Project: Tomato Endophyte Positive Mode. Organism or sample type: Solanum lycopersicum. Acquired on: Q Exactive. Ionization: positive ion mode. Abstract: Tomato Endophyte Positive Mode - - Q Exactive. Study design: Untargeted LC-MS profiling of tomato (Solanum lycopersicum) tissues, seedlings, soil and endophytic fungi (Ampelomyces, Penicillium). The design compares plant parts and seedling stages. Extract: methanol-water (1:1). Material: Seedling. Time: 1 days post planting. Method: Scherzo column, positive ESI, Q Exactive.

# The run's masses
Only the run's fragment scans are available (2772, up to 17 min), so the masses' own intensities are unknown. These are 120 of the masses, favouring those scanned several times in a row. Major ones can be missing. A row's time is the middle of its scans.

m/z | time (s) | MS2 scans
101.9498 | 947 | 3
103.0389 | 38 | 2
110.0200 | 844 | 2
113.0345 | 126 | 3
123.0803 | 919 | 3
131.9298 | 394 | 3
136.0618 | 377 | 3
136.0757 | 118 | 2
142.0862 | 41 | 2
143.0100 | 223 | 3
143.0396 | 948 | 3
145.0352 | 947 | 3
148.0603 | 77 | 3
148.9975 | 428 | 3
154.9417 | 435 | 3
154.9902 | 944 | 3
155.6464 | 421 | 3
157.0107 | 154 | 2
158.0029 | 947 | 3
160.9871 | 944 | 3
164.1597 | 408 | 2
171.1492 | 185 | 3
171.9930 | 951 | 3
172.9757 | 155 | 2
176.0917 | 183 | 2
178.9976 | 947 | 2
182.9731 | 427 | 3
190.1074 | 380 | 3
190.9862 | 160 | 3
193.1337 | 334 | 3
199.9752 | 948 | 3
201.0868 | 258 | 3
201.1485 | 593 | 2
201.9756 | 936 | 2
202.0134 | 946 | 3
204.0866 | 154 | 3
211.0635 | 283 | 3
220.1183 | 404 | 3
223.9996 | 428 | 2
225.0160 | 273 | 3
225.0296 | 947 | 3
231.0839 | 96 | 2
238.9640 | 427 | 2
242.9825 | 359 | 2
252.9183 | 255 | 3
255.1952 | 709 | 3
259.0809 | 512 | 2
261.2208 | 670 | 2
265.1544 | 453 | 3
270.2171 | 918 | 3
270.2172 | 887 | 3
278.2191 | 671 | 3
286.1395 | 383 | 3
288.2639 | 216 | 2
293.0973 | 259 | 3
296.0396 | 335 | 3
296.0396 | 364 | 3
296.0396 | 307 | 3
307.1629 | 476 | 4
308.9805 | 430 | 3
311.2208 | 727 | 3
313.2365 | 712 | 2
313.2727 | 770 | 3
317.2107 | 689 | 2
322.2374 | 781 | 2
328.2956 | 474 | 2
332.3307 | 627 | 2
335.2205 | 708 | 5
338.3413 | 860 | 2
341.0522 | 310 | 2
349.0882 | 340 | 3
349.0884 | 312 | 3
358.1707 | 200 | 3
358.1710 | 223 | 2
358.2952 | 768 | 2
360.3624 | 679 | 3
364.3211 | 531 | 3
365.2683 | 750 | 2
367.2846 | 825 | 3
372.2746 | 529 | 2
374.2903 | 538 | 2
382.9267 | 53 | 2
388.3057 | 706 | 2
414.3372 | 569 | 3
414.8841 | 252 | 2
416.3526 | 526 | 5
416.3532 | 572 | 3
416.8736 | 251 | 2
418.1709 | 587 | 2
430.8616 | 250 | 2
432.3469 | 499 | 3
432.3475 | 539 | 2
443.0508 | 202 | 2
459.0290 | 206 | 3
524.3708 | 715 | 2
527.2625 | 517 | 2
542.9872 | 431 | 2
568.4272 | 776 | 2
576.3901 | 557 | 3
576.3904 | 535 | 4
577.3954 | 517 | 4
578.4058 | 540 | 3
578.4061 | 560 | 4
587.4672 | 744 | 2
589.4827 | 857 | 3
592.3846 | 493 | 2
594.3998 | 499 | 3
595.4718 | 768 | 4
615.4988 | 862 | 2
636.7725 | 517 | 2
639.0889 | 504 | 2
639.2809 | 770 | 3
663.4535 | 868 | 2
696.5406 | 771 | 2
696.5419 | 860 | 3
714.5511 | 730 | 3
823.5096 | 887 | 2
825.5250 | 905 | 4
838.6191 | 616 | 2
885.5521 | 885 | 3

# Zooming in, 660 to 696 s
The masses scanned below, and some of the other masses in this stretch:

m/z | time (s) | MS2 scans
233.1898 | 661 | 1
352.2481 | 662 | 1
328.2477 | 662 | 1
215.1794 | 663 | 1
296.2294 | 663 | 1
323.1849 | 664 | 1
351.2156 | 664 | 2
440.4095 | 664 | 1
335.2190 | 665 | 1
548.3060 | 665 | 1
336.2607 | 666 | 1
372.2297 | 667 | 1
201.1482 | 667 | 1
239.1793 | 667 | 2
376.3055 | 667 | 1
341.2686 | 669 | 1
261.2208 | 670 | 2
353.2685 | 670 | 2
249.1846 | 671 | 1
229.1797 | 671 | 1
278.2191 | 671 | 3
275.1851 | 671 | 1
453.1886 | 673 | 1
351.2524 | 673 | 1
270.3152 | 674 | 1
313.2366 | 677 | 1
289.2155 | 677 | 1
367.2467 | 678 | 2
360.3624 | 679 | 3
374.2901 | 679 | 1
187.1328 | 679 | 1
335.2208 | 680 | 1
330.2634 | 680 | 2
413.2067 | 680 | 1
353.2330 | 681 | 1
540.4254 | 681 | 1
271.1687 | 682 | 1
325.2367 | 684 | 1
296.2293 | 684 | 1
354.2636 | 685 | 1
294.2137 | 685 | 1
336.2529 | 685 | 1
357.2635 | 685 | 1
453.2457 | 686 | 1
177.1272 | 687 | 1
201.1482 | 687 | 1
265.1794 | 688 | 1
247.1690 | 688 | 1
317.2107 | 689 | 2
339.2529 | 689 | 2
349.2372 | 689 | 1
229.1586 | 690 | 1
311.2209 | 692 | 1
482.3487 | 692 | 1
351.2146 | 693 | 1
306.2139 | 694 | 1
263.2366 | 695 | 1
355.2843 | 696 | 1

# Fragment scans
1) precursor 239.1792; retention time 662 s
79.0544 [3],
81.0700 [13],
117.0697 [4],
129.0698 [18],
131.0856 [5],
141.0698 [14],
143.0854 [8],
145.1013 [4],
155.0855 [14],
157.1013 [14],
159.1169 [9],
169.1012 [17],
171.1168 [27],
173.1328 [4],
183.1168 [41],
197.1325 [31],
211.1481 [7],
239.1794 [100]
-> Ion formula C18H23+; adduct and structure open.
Assigned peaks: 239.1794 C18H23+ (precursor); 211.1481 C16H19+ loss of C2H4; 197.1325 C15H17+ loss of C3H6; 183.1168 C14H15+ loss of C4H8; 173.1328 C13H17+ loss of C5H6; 171.1168 C13H15+ loss of C5H8; 169.1012 C13H13+ loss of C5H10; 159.1169 C12H15+ loss of C6H8; 157.1013 C12H13+ loss of C6H10; 155.0855 C12H11+ loss of C6H12; 145.1013 C11H13+ loss of C7H10; 143.0854 C11H11+ loss of C7H12; 141.0698 C11H9+ loss of C7H14; 131.0856 C10H11+ loss of C8H12; 129.0698 C10H9+ loss of C8H14; 117.0697 C9H9+ loss of C9H14; 81.0700 C6H9+ loss of C12H14; 79.0544 C6H7+ loss of C12H16

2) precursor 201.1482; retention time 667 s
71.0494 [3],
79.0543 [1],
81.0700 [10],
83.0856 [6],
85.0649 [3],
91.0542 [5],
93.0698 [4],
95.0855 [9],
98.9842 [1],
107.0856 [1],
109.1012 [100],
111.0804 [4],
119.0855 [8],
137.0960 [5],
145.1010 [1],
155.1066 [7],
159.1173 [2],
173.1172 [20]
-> C11H21O3+; most likely C11H20O3 as [M+H]+. No structure assigned.
Structure candidates for C11H20O3 [M+H]+, most likely first: Ethyl 9-oxononanoate, CCOC(=O)CCCCCCCC=O, p=0.25; none of these, p=0.75
Assigned peaks: 173.1172 C9H17O3+ loss of C2H4; 155.1066 C9H15O2+ loss of C2H6O; 137.0960 C9H13O+; 119.0855 C9H11+; 109.1012 C8H13+ loss of C3H8O3; 95.0855 C7H11+ loss of C4H10O3; 91.0542 C7H7+; 83.0856 C6H11+ loss of C5H10O3; 81.0700 C6H9+ loss of C5H12O3

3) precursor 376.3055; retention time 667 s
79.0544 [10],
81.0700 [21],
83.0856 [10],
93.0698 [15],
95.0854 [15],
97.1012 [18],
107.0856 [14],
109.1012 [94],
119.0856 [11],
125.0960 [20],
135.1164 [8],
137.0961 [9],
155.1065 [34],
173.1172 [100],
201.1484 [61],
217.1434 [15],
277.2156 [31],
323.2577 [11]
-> C20H42NO5+; most likely C20H38O5 as [M+NH4]+. No structure assigned.
Assigned peaks: 323.2577 C20H35O3+ loss of 2 H2O + NH3; 277.2156 C18H29O2+; 217.1434 C11H21O4+ loss of C9H21NO; 201.1484 C11H21O3+ loss of C9H21NO2; 173.1172 C9H17O3+; 155.1065 C9H15O2+; 137.0961 C9H13O+; 135.1164 C10H15+; 125.0960 C8H13O+; 119.0856 C9H11+; 109.1012 C8H13+; 107.0856 C8H11+; 97.1012 C7H13+; 95.0854 C7H11+; 93.0698 C7H9+; 83.0856 C6H11+; 81.0700 C6H9+; 79.0544 C6H7+

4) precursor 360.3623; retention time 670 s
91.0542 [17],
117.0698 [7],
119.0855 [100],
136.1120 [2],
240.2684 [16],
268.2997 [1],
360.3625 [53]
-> Ion formula C25H46N+; adduct and structure open.
Assigned peaks: 360.3625 C25H46N+ (precursor); 240.2684 C16H34N+ loss of C9H12; 119.0855 C9H11+; 117.0698 C9H9+; 91.0542 C7H7+

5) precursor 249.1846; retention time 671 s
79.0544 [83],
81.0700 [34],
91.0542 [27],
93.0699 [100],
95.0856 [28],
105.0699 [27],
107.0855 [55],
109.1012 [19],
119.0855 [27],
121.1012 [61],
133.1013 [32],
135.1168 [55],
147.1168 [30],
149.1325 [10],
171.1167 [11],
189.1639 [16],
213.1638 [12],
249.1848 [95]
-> Ion formula C16H25O2+; adduct and structure open.
Assigned peaks: 249.1848 C16H25O2+ (precursor); 213.1638 C16H21+ loss of 2 H2O; 189.1639 C14H21+ loss of C2H4O2; 171.1167 C13H15+; 149.1325 C11H17+ loss of C5H8O2; 147.1168 C11H15+ loss of C5H10O2; 135.1168 C10H15+ loss of C6H10O2; 133.1013 C10H13+ loss of C6H12O2; 121.1012 C9H13+ loss of C7H12O2; 119.0855 C9H11+ loss of C7H14O2; 109.1012 C8H13+ loss of C8H12O2; 107.0855 C8H11+ loss of C8H14O2; 105.0699 C8H9+ loss of C8H16O2; 95.0856 C7H11+ loss of C9H14O2; 93.0699 C7H9+ loss of C9H16O2; 91.0542 C7H7+ loss of C9H18O2; 81.0700 C6H9+ loss of C10H16O2; 79.0544 C6H7+ loss of C10H18O2

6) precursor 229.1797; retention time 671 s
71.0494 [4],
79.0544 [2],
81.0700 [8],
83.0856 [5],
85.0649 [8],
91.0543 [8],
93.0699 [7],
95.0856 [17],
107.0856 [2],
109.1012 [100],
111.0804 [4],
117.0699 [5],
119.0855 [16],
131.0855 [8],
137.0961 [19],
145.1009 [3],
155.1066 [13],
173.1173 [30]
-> C13H25O3+; most likely C13H24O3 as [M+H]+. No structure assigned.
Structure candidates for C13H24O3 [M+H]+, most likely first: butyl 9-oxononanoate, CCCCOC(=O)CCCCCCCC=O, p=0.15; butyl 8-oxononanoate, CCCCOC(=O)CCCCCCC(C)=O, p=0.05; none of these, p=0.80
Assigned peaks: 173.1173 C9H17O3+ loss of C4H8; 155.1066 C9H15O2+ loss of C4H10O; 131.0855 C10H11+; 119.0855 C9H11+; 117.0699 C9H9+; 109.1012 C8H13+ loss of C5H12O3; 95.0856 C7H11+ loss of C6H14O3; 93.0699 C7H9+; 91.0543 C7H7+; 85.0649 C5H9O+ loss of C8H16O2; 83.0856 C6H11+ loss of C7H14O3; 81.0700 C6H9+ loss of C7H16O3

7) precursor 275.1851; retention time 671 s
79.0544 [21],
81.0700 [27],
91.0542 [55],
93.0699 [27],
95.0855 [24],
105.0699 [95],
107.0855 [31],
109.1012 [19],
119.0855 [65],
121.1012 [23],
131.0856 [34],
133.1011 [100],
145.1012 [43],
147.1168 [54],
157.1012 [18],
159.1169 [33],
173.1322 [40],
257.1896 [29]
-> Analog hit: a known compound | CC1C2=CC(=O)OC2(O)CC2C1C(O)CC1C(C)(CO)CCCC21C | [M+H]+ | delta -76.0313 | -C6H4. 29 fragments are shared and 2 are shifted. Formula C14H26O5, [M+H]+. The link is tentative.
Assigned peaks: 173.1322 C13H17+; 159.1169 C12H15+; 157.1012 C12H13+; 147.1168 C11H15+; 145.1012 C11H13+; 133.1011 C10H13+; 131.0856 C10H11+; 121.1012 C9H13+; 119.0855 C9H11+; 109.1012 C8H13+ loss of C6H14O5; 107.0855 C8H11+; 105.0699 C8H9+; 95.0855 C7H11+ loss of C7H16O5; 93.0699 C7H9+; 91.0542 C7H7+; 81.0700 C6H9+ loss of C8H18O5; 79.0544 C6H7+

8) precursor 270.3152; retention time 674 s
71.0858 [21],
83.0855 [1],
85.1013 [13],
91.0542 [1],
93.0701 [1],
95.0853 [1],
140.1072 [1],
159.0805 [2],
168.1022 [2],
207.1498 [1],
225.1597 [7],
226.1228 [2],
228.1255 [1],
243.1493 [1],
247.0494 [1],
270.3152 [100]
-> Ion formula C18H40N+; adduct and structure open.
Assigned peaks: 270.3152 C18H40N+ (precursor); 85.1013 C6H13+ loss of C12H27N; 71.0858 C5H11+ loss of C13H29N

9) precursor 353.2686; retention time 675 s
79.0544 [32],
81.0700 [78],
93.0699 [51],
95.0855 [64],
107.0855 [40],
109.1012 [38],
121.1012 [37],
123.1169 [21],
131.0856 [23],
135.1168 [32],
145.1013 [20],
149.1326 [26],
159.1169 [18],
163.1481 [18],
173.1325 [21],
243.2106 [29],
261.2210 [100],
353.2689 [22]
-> Ion formula C21H37O4+; adduct and structure open.
Assigned peaks: 353.2689 C21H37O4+ (precursor); 261.2210 C18H29O+ loss of C3H8O3; 243.2106 C18H27+; 173.1325 C13H17+; 163.1481 C12H19+ loss of C9H18O4; 159.1169 C12H15+; 149.1326 C11H17+; 145.1013 C11H13+; 135.1168 C10H15+; 131.0856 C10H11+; 123.1169 C9H15+; 121.1012 C9H13+; 109.1012 C8H13+; 107.0855 C8H11+; 95.0855 C7H11+; 93.0699 C7H9+; 81.0700 C6H9+; 79.0544 C6H7+

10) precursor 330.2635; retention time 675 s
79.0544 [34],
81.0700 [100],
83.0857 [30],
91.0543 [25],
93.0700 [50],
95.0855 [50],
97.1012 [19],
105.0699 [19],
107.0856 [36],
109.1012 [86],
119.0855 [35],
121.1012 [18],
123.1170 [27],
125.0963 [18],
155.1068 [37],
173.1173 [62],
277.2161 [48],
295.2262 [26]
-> Ion formula C18H36NO4+; adduct and structure open.
Assigned peaks: 295.2262 C18H31O3+ loss of H2O + NH3; 277.2161 C18H29O2+ loss of 2 H2O + NH3; 173.1173 C9H17O3+ loss of C9H19NO; 155.1068 C9H15O2+ loss of C9H21NO2; 125.0963 C8H13O+; 123.1170 C9H15+; 121.1012 C9H13+; 119.0855 C9H11+; 109.1012 C8H13+; 107.0856 C8H11+; 105.0699 C8H9+; 97.1012 C7H13+; 95.0855 C7H11+; 93.0700 C7H9+; 91.0543 C7H7+; 83.0857 C6H11+; 81.0700 C6H9+; 79.0544 C6H7+

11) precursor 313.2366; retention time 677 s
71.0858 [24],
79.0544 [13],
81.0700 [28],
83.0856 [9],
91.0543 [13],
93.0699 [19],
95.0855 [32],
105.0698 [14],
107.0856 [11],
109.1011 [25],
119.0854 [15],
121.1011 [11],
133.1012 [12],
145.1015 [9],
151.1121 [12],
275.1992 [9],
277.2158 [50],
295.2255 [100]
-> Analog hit: FA 18:2;O3 | [M+H-H2O]+ | delta +2.0157 | +H2. 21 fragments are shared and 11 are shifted. Ion formula C18H33O4+. Probably two more hydrogens (a reduced form); the site is not known. The scaffold is a hypothesis.
Assigned peaks: 295.2255 C18H31O3+ loss of H2O; 277.2158 C18H29O2+ loss of 2 H2O; 151.1121 C10H15O+ loss of C8H18O3; 145.1015 C11H13+; 133.1012 C10H13+; 121.1011 C9H13+ loss of C9H20O4; 119.0854 C9H11+; 109.1011 C8H13+; 107.0856 C8H11+; 105.0698 C8H9+; 95.0855 C7H11+; 93.0699 C7H9+; 91.0543 C7H7+; 83.0856 C6H11+; 81.0700 C6H9+; 79.0544 C6H7+; 71.0858 C5H11+

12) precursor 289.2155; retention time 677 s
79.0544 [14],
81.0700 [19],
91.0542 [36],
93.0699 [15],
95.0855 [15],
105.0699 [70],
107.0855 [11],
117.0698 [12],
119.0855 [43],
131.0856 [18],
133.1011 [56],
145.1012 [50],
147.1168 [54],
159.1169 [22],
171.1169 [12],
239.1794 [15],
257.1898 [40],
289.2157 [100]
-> Ion formula C19H29O2+; adduct and structure open.
Assigned peaks: 289.2157 C19H29O2+ (precursor); 257.1898 C18H25O+ loss of CH4O; 239.1794 C18H23+; 171.1169 C13H15+ loss of C6H14O2; 159.1169 C12H15+ loss of C7H14O2; 147.1168 C11H15+ loss of C8H14O2; 145.1012 C11H13+ loss of C8H16O2; 133.1011 C10H13+ loss of C9H16O2; 131.0856 C10H11+ loss of C9H18O2; 119.0855 C9H11+ loss of C10H18O2; 117.0698 C9H9+ loss of C10H20O2; 107.0855 C8H11+ loss of C11H18O2; 105.0699 C8H9+ loss of C11H20O2; 95.0855 C7H11+ loss of C12H18O2; 93.0699 C7H9+ loss of C12H20O2; 91.0542 C7H7+ loss of C12H22O2; 81.0700 C6H9+; 79.0544 C6H7+

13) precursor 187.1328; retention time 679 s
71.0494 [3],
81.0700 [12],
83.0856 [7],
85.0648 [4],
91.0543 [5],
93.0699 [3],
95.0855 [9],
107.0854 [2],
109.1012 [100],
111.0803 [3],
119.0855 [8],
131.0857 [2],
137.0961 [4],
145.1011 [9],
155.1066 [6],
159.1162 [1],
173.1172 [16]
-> Ion formula C10H19O3+; adduct and structure open.
Assigned peaks: 173.1172 C9H17O3+ loss of CH2; 155.1066 C9H15O2+ loss of CH4O; 137.0961 C9H13O+; 119.0855 C9H11+; 109.1012 C8H13+ loss of C2H6O3; 95.0855 C7H11+ loss of C3H8O3; 91.0543 C7H7+; 83.0856 C6H11+ loss of C4H8O3; 81.0700 C6H9+ loss of C4H10O3

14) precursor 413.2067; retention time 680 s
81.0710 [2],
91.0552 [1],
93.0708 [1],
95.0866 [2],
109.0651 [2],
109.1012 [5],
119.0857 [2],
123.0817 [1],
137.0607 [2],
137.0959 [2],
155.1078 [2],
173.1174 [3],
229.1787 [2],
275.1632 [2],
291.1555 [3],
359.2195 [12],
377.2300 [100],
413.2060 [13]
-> C20H35ClNaO5+; most likely C20H35ClO5 as [M+Na]+. No structure assigned.
Structure candidates for C20H35ClO5 [M+Na]+, most likely first: CCCCC(O)C(O)C=CC1C(O)CC(Cl)C1CCCCCCC(=O)O (in silico), p=0.13; CC(O)CCCC(O)C=CC1C(O)CC(Cl)C1CCCCCCC(=O)O, p=0.05; none of these, p=0.82
Assigned peaks: 413.2060 C20H35ClNaO5+ (precursor); 377.2300 C20H34NaO5+ loss of HCl; 109.1012 C8H13+

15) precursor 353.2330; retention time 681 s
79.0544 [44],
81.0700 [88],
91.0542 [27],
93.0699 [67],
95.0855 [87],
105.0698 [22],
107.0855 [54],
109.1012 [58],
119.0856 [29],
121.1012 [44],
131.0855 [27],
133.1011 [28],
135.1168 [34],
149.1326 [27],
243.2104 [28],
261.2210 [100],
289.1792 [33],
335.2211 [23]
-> Ion formula probably C20H33O5+.
Assigned peaks: 335.2211 C20H31O4+ loss of H2O; 289.1792 C18H25O3+; 261.2210 C18H29O+ loss of C2H4O4; 243.2104 C18H27+ loss of C2H6O5; 149.1326 C11H17+; 135.1168 C10H15+; 133.1011 C10H13+; 131.0855 C10H11+; 121.1012 C9H13+; 119.0856 C9H11+; 109.1012 C8H13+; 107.0855 C8H11+; 105.0698 C8H9+; 95.0855 C7H11+; 93.0699 C7H9+; 91.0542 C7H7+; 81.0700 C6H9+; 79.0544 C6H7+

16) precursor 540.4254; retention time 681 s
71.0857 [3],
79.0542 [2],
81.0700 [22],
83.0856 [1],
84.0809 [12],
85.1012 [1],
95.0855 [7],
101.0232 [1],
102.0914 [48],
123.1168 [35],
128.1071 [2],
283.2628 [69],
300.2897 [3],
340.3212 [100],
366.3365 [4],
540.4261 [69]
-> Ion formula C31H58NO6+; adduct and structure open.
Assigned peaks: 540.4261 C31H58NO6+ (precursor); 340.3212 C21H42NO2+; 283.2628 C18H35O2+; 123.1168 C9H15+; 102.0914 C5H12NO+; 95.0855 C7H11+; 84.0809 C5H10N+; 81.0700 C6H9+

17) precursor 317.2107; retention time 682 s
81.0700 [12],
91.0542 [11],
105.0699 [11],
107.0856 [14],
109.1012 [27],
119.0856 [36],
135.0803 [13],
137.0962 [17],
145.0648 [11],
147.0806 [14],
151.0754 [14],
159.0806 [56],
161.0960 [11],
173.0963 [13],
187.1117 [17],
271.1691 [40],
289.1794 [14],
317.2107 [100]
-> Ion formula C20H29O3+; adduct and structure open.
Assigned peaks: 317.2107 C20H29O3+ (precursor); 289.1794 C18H25O3+ loss of C2H4; 271.1691 C18H23O2+ loss of C2H6O; 187.1117 C13H15O+ loss of C7H14O2; 173.0963 C12H13O+ loss of C8H16O2; 161.0960 C11H13O+ loss of C9H16O2; 159.0806 C11H11O+ loss of C9H18O2; 151.0754 C9H11O2+ loss of C11H18O; 147.0806 C10H11O+ loss of C10H18O2; 145.0648 C10H9O+ loss of C10H20O2; 137.0962 C9H13O+ loss of C11H16O2; 135.0803 C9H11O+ loss of C11H18O2; 119.0856 C9H11+ loss of C11H18O3; 109.1012 C8H13+; 107.0856 C8H11+; 105.0699 C8H9+; 91.0542 C7H7+; 81.0700 C6H9+

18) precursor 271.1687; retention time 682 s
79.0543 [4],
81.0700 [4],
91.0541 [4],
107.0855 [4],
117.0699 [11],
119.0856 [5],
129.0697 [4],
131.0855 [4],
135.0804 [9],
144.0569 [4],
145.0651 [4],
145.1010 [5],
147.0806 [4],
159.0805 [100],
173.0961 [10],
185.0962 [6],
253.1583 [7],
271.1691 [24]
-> Ion formula C18H23O2+; adduct and structure open.
Assigned peaks: 271.1691 C18H23O2+ (precursor); 253.1583 C18H21O+ loss of H2O; 185.0962 C13H13O+ loss of C5H10O; 173.0961 C12H13O+ loss of C6H10O; 159.0805 C11H11O+ loss of C7H12O; 147.0806 C10H11O+ loss of C8H12O; 145.1010 C11H13+ loss of C7H10O2; 135.0804 C9H11O+ loss of C9H12O; 131.0855 C10H11+ loss of C8H12O2; 119.0856 C9H11+ loss of C9H12O2; 117.0699 C9H9+ loss of C9H14O2; 91.0541 C7H7+ loss of C11H16O2; 79.0543 C6H7+ loss of C12H16O2

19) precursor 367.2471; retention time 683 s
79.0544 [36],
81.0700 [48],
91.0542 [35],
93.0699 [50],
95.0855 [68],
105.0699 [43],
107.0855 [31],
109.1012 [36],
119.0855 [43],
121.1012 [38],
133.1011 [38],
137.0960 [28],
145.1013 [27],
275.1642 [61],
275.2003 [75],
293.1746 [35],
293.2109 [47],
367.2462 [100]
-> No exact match. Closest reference: FA 18:2;O3 ([M+H-H2O]+ 311.2217), shifted by +56.0262 (+C3H4O). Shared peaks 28, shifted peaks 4. Ion formula C21H35O5+. The scaffold is a hypothesis.
Assigned peaks: 367.2462 C21H35O5+ (precursor); 293.2109 C18H29O3+ loss of C3H6O2; 275.2003 C18H27O2+ loss of C3H8O3; 145.1013 C11H13+; 137.0960 C9H13O+; 133.1011 C10H13+; 121.1012 C9H13+; 119.0855 C9H11+; 109.1012 C8H13+; 107.0855 C8H11+; 105.0699 C8H9+; 95.0855 C7H11+; 93.0699 C7H9+; 91.0542 C7H7+; 81.0700 C6H9+; 79.0544 C6H7+

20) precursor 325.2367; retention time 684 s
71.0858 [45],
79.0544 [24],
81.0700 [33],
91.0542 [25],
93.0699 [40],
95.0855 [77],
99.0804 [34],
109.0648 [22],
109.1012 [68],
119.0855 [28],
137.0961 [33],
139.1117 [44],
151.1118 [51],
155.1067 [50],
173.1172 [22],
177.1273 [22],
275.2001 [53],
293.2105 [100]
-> C19H33O4+; most likely C19H32O4 as [M+H]+. No structure assigned.
Assigned peaks: 293.2105 C18H29O3+ loss of CH4O; 275.2001 C18H27O2+; 177.1273 C12H17O+ loss of C7H16O3; 173.1172 C9H17O3+ loss of C10H16O; 155.1067 C9H15O2+ loss of C10H18O2; 151.1118 C10H15O+ loss of C9H18O3; 139.1117 C9H15O+ loss of C10H18O3; 137.0961 C9H13O+ loss of C10H20O3; 119.0855 C9H11+; 109.1012 C8H13+; 109.0648 C7H9O+; 99.0804 C6H11O+; 95.0855 C7H11+; 93.0699 C7H9+; 91.0542 C7H7+; 81.0700 C6H9+; 79.0544 C6H7+; 71.0858 C5H11+

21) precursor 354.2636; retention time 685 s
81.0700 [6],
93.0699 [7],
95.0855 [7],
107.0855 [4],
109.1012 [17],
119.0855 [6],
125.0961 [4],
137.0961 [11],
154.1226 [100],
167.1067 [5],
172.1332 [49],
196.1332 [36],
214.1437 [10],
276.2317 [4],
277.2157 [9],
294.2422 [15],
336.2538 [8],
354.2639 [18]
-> Ion formula C20H36NO4+; adduct and structure open.
Assigned peaks: 354.2639 C20H36NO4+ (precursor); 336.2538 C20H34NO3+ loss of H2O; 294.2422 C18H32NO2+ loss of C2H4O2; 277.2157 C18H29O2+ loss of C2H7NO2; 214.1437 C11H20NO3+ loss of C9H16O; 196.1332 C11H18NO2+ loss of C9H18O2; 172.1332 C9H18NO2+ loss of C11H18O2; 167.1067 C10H15O2+ loss of C10H21NO2; 154.1226 C9H16NO+; 137.0961 C9H13O+; 119.0855 C9H11+; 109.1012 C8H13+; 107.0855 C8H11+; 95.0855 C7H11+; 93.0699 C7H9+; 81.0700 C6H9+

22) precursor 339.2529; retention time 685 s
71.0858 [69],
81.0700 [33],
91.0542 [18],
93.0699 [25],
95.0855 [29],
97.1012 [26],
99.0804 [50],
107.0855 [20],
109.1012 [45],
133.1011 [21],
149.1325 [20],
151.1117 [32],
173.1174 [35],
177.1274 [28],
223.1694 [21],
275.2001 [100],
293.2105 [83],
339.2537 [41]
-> C20H35O4+; most likely C20H34O4 as [M+H]+. No structure assigned. Class: Fatty Acyls.
Assigned peaks: 339.2537 C20H35O4+ (precursor); 293.2105 C18H29O3+ loss of C2H6O; 275.2001 C18H27O2+; 223.1694 C14H23O2+ loss of C6H12O2; 177.1274 C12H17O+ loss of C8H18O3; 173.1174 C9H17O3+ loss of C11H18O; 151.1117 C10H15O+ loss of C10H20O3; 149.1325 C11H17+ loss of C9H18O4; 133.1011 C10H13+; 109.1012 C8H13+; 107.0855 C8H11+; 99.0804 C6H11O+; 97.1012 C7H13+; 95.0855 C7H11+; 93.0699 C7H9+; 91.0542 C7H7+; 81.0700 C6H9+; 71.0858 C5H11+

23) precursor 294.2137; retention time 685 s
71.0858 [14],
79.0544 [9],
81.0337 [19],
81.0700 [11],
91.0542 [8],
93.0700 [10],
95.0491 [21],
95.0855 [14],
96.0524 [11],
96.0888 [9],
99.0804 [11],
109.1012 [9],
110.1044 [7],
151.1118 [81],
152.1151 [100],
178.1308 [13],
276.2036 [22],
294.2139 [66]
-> Ion formula C18H29O3+; adduct and structure open. What was isolated is the M+1 isotope of that ion.

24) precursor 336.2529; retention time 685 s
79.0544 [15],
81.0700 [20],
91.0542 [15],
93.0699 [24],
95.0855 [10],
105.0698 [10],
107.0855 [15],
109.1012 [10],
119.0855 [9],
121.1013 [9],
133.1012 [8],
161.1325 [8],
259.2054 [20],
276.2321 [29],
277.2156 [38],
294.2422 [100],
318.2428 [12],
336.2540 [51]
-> Ion formula C20H34NO3+; adduct and structure open.
Assigned peaks: 336.2540 C20H34NO3+ (precursor); 318.2428 C20H32NO2+ loss of H2O; 294.2422 C18H32NO2+ loss of C2H2O; 277.2156 C18H29O2+ loss of C2H5NO; 276.2321 C18H30NO+ loss of C2H4O2; 259.2054 C18H27O+ loss of C2H7NO2; 161.1325 C12H17+ loss of C8H17NO3; 133.1012 C10H13+; 121.1013 C9H13+; 119.0855 C9H11+; 109.1012 C8H13+; 107.0855 C8H11+; 105.0698 C8H9+; 95.0855 C7H11+; 93.0699 C7H9+; 91.0542 C7H7+; 81.0700 C6H9+; 79.0544 C6H7+

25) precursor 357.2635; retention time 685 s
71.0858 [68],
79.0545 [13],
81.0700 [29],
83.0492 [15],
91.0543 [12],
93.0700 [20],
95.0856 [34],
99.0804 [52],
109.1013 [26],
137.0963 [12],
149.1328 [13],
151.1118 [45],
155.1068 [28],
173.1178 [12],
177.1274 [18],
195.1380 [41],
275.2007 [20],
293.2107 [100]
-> C20H37O5+; most likely C20H36O5 as [M+H]+. No structure assigned.
Assigned peaks: 293.2107 C18H29O3+; 275.2007 C18H27O2+; 195.1380 C12H19O2+ loss of C8H18O3; 177.1274 C12H17O+; 173.1178 C9H17O3+ loss of C11H20O2; 155.1068 C9H15O2+; 151.1118 C10H15O+; 149.1328 C11H17+; 137.0963 C9H13O+; 109.1013 C8H13+; 99.0804 C6H11O+; 95.0856 C7H11+; 93.0700 C7H9+; 91.0543 C7H7+; 83.0492 C5H7O+; 81.0700 C6H9+; 79.0545 C6H7+; 71.0858 C5H11+

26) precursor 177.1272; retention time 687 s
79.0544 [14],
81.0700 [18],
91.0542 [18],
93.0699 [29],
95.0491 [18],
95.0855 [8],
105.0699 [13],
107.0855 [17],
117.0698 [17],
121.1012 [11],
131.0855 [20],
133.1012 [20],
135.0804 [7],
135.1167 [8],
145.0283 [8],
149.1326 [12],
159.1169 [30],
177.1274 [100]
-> Ion formula C12H17O+; adduct and structure open.
Assigned peaks: 177.1274 C12H17O+ (precursor); 159.1169 C12H15+ loss of H2O; 149.1326 C11H17+ loss of CO; 135.1167 C10H15+ loss of C2H2O; 135.0804 C9H11O+ loss of C3H6; 133.1012 C10H13+ loss of C2H4O; 131.0855 C10H11+ loss of C2H6O; 121.1012 C9H13+ loss of C3H4O; 117.0698 C9H9+ loss of C3H8O; 107.0855 C8H11+ loss of C4H6O; 105.0699 C8H9+ loss of C4H8O; 95.0855 C7H11+ loss of C5H6O; 95.0491 C6H7O+ loss of C6H10; 93.0699 C7H9+ loss of C5H8O; 91.0542 C7H7+ loss of C5H10O; 81.0700 C6H9+ loss of C6H8O; 79.0544 C6H7+ loss of C6H10O

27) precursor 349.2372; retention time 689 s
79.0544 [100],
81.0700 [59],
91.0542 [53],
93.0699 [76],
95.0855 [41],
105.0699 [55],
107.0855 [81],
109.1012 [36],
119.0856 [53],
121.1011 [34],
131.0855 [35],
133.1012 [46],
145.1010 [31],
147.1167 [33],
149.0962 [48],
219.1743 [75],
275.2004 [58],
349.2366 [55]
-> Tentatively the lipid MG 18:4;O (C21H34O5, [M+H-H2O]+).
Assigned peaks: 349.2366 C21H33O4+ (precursor); 275.2004 C18H27O2+ loss of C3H6O2; 219.1743 C15H23O+ loss of C6H10O3; 149.0962 C10H13O+; 147.1167 C11H15+; 145.1010 C11H13+; 133.1012 C10H13+; 131.0855 C10H11+; 121.1011 C9H13+; 119.0856 C9H11+; 109.1012 C8H13+; 107.0855 C8H11+; 105.0699 C8H9+; 95.0855 C7H11+; 93.0699 C7H9+; 91.0542 C7H7+; 81.0700 C6H9+; 79.0544 C6H7+

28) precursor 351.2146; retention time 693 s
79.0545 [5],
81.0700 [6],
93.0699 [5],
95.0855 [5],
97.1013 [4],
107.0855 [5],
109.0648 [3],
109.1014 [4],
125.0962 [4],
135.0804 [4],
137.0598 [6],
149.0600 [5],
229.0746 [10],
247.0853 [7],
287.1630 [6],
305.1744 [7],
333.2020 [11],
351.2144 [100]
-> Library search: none. No confident formula. Small ions: 135.0804 C9H11O+, 125.0962 C8H13O+, 109.1014 C8H13+, 109.0648 C7H9O+, 107.0855 C8H11+, 97.1013 C7H13+, 95.0855 C7H11+, 93.0699 C7H9+, 81.0700 C6H9+, 79.0545 C6H7+.

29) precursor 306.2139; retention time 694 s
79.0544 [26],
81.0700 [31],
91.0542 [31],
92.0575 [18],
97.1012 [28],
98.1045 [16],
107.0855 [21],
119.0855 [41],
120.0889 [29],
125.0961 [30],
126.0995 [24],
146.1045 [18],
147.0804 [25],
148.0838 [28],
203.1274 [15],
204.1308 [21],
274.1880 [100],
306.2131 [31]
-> Ion formula C19H29O3+; adduct and structure open. What was isolated is the M+1 isotope of that ion.

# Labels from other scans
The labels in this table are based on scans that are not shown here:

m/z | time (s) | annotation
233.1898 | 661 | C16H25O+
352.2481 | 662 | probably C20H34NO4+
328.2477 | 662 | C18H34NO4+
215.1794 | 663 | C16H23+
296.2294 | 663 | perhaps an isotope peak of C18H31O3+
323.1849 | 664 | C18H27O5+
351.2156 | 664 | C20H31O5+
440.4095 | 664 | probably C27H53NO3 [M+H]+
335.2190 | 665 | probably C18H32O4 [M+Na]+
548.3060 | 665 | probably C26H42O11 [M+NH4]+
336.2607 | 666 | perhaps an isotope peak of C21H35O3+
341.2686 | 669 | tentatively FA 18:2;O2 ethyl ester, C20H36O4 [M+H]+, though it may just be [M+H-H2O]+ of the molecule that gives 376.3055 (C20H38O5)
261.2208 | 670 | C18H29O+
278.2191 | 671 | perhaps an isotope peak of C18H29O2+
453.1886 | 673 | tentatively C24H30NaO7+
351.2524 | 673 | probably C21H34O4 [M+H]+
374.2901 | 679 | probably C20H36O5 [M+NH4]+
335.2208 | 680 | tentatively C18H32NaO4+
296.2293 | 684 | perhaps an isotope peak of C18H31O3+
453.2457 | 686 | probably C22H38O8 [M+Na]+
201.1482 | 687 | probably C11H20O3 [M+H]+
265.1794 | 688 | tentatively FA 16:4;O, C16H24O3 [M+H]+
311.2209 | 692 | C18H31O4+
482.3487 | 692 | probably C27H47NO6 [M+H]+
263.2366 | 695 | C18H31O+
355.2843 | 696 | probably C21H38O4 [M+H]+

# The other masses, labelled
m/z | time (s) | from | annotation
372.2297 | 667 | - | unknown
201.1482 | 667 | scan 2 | probably C11H20O3 [M+H]+
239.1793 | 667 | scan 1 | C18H23+
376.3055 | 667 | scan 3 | probably C20H38O5 [M+NH4]+
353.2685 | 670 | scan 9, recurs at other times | C21H37O4+ (perhaps background, or a peak's tail)
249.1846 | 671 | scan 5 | C16H25O2+
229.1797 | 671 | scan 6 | probably C13H24O3 [M+H]+
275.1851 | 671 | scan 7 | probably C14H26O5 [M+H]+
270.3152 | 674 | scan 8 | C18H40N+
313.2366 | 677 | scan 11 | C18H33O4+
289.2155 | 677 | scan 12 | C19H29O2+
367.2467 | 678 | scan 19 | C21H35O5+
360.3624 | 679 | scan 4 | C25H46N+
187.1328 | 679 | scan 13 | C10H19O3+
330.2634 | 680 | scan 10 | C18H36NO4+
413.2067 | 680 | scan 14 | probably C20H35ClO5 [M+Na]+
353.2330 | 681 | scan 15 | tentatively C20H33O5+
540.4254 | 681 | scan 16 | C31H58NO6+
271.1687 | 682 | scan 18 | C18H23O2+
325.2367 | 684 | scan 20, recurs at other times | probably C19H32O4 [M+H]+ (perhaps background, or a peak's tail)
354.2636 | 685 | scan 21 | C20H36NO4+
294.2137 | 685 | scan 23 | perhaps an isotope peak of C18H29O3+
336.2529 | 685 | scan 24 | C20H34NO3+
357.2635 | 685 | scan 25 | probably C20H36O5 [M+H]+
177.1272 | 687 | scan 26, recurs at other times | C12H17O+ (perhaps background, or a peak's tail)
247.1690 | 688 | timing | probably [M+H-H2O]+ of the molecule that gives 265.1794 (tentatively FA 16:4;O)
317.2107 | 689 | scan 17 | C20H29O3+
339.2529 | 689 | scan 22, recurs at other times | probably C20H34O4 [M+H]+ (perhaps background, or a peak's tail)
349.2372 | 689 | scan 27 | tentatively MG 18:4;O, C21H34O5 [M+H-H2O]+
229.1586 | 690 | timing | probably [M+H-2H2O]+ of the molecule that gives 265.1794 (tentatively FA 16:4;O)
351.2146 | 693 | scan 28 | unknown
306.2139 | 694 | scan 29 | perhaps an isotope peak of C19H29O3+

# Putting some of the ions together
- At 688 s, 3 masses probably come from one molecule, tentatively FA 16:4;O (C16H24O3): 265.1794 [M+H]+, 247.1690 [M+H-H2O]+ and 229.1586 [M+H-2H2O]+.